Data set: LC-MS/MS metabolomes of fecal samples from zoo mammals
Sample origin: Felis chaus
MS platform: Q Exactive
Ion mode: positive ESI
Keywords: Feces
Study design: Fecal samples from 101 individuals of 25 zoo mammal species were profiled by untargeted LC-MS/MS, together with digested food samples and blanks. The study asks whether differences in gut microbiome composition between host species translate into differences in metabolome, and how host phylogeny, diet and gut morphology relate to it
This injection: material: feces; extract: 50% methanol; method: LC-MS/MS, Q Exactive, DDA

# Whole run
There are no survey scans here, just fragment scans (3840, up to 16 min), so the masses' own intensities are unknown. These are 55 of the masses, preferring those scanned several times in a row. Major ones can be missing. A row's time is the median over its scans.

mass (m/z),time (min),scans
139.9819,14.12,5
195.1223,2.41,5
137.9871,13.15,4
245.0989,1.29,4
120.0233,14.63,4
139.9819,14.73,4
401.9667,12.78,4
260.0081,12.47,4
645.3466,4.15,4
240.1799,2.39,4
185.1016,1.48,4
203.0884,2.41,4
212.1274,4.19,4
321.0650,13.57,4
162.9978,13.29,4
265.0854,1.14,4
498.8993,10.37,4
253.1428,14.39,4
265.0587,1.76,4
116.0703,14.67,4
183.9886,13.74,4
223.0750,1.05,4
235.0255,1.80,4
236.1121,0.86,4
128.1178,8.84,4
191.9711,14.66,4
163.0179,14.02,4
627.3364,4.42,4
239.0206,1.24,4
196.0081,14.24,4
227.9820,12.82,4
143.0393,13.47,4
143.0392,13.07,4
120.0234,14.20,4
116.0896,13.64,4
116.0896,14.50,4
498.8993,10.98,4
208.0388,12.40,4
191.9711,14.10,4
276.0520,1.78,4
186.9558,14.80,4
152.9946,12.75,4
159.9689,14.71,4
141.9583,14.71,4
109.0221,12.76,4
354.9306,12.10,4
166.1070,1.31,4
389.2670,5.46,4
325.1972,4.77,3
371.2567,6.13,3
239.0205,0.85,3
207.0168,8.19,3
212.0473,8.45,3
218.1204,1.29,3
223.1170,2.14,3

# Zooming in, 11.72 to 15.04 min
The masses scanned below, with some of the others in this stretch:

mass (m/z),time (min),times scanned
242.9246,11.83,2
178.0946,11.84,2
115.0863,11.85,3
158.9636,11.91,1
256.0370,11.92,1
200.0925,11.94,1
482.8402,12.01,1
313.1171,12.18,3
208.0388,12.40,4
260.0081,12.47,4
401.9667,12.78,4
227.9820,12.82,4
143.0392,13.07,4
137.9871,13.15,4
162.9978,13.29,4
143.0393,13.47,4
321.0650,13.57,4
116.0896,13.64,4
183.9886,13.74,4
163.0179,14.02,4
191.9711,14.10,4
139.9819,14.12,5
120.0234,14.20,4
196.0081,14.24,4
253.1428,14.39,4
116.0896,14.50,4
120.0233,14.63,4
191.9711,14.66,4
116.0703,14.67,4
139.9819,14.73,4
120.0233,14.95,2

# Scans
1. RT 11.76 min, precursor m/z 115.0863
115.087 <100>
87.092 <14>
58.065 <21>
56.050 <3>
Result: Precursor loses CO to 87.092. Peaks explained: 87.092 C4H11N2+, 58.065 C3H8N+, 56.050 C3H6N+. Likely formula C5H10N2O ([M+H]+, ion C5H11N2O+).
Possible structures for C5H10N2O [M+H]+ (probability):
1,3-Dimethyl-2-imidazolidinone, CN1CCN(C)C1=O: 0.34
1-methylpiperazin-2-one, CN1CCNCC1=O: 0.07
other: 0.59

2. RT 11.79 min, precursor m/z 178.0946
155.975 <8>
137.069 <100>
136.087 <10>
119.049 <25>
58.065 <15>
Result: Ion formula probably C7H13N3NaO+. A better scan would help confirm this.

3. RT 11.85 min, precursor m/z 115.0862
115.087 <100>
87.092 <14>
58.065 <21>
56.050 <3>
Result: Precursor loses CO to 87.092. Likely formula C5H10N2O ([M+H]+, ion C5H11N2O+).
Possible structures for C5H10N2O [M+H]+ (probability):
1,3-Dimethyl-2-imidazolidinone, CN1CCN(C)C1=O: 0.34
1-methylpiperazin-2-one, CN1CCNCC1=O: 0.07
other: 0.59

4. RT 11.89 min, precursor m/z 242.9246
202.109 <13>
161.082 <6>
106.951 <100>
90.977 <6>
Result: Likely salt cluster ion: C3HO4F3Na2K+.

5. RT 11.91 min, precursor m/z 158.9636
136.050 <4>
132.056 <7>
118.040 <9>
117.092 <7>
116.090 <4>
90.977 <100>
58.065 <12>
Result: Reads as salt cluster ion. A better scan would help confirm this.

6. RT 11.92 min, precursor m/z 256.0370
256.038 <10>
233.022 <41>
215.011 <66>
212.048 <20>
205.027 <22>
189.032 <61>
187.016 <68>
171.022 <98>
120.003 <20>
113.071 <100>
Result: Precursor loses CO2 to 212.048. Low-mass fragments fit 113.071 C5H9N2O+. Formula: undetermined. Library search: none.

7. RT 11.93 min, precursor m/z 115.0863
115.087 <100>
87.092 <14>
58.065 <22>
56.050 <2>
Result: Precursor loses CO to 87.092. Tentatively 1,3-Dimethyl-2-imidazolidinone, CN1CCN(C)C1=O (C5H10N2O, [M+H]+).
Possible structures for C5H10N2O [M+H]+ (probability):
1,3-Dimethyl-2-imidazolidinone, CN1CCN(C)C1=O: 0.68
1-methylpiperazin-2-one, CN1CCNCC1=O: 0.07
other: 0.25

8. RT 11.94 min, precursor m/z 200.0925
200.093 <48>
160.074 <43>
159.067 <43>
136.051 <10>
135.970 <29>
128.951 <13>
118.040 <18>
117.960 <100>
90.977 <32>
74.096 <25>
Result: The ion is C10H10N5+. A better scan would help confirm this. Some main peaks are unassigned, so the spectrum may be mixed.

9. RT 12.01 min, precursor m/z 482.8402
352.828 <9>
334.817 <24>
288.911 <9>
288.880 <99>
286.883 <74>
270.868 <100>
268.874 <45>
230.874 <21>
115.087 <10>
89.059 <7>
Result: Reads as inorganic or metal-containing ion.

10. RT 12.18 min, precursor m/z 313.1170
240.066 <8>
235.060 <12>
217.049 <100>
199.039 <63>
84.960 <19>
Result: Formula only (level 4): C17H16N2O4, [M+H]+.

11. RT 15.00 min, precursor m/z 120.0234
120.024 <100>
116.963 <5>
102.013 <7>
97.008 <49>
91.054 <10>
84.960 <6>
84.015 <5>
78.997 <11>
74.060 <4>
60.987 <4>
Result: Precursor loses H2O to 102.013. Formula: undetermined. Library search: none.

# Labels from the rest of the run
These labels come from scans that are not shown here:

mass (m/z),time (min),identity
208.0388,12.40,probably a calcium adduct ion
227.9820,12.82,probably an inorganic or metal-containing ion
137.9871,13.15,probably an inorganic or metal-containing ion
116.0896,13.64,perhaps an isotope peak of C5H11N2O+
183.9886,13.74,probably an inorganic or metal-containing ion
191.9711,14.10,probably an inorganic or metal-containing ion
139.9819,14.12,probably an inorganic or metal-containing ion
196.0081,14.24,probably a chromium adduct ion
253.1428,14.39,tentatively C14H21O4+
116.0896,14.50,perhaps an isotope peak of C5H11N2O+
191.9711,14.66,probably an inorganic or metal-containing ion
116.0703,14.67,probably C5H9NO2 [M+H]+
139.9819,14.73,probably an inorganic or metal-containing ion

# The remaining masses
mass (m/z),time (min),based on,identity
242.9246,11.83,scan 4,probably a salt cluster ion
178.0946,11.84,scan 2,tentatively C7H13N3NaO+
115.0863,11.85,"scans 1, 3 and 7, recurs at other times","tentatively 1,3-Dimethyl-2-imidazolidinone, C5H10N2O [M+H]+ (perhaps background, or a peak's tail)"
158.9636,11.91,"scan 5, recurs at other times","probably a salt cluster ion (perhaps background, or a peak's tail)"
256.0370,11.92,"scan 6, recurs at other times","unassigned (perhaps background, or a peak's tail)"
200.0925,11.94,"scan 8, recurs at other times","probably C10H10N5+ (the spectrum may be mixed) (perhaps background, or a peak's tail)"
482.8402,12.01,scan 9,probably an inorganic or metal-containing ion
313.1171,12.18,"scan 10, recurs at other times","probably C17H16N2O4 [M+H]+ (perhaps background, or a peak's tail)"
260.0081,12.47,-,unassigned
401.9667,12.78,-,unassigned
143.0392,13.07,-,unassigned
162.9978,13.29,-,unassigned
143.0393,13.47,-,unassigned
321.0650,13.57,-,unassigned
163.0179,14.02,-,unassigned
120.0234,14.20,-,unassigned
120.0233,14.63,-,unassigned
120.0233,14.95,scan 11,unassigned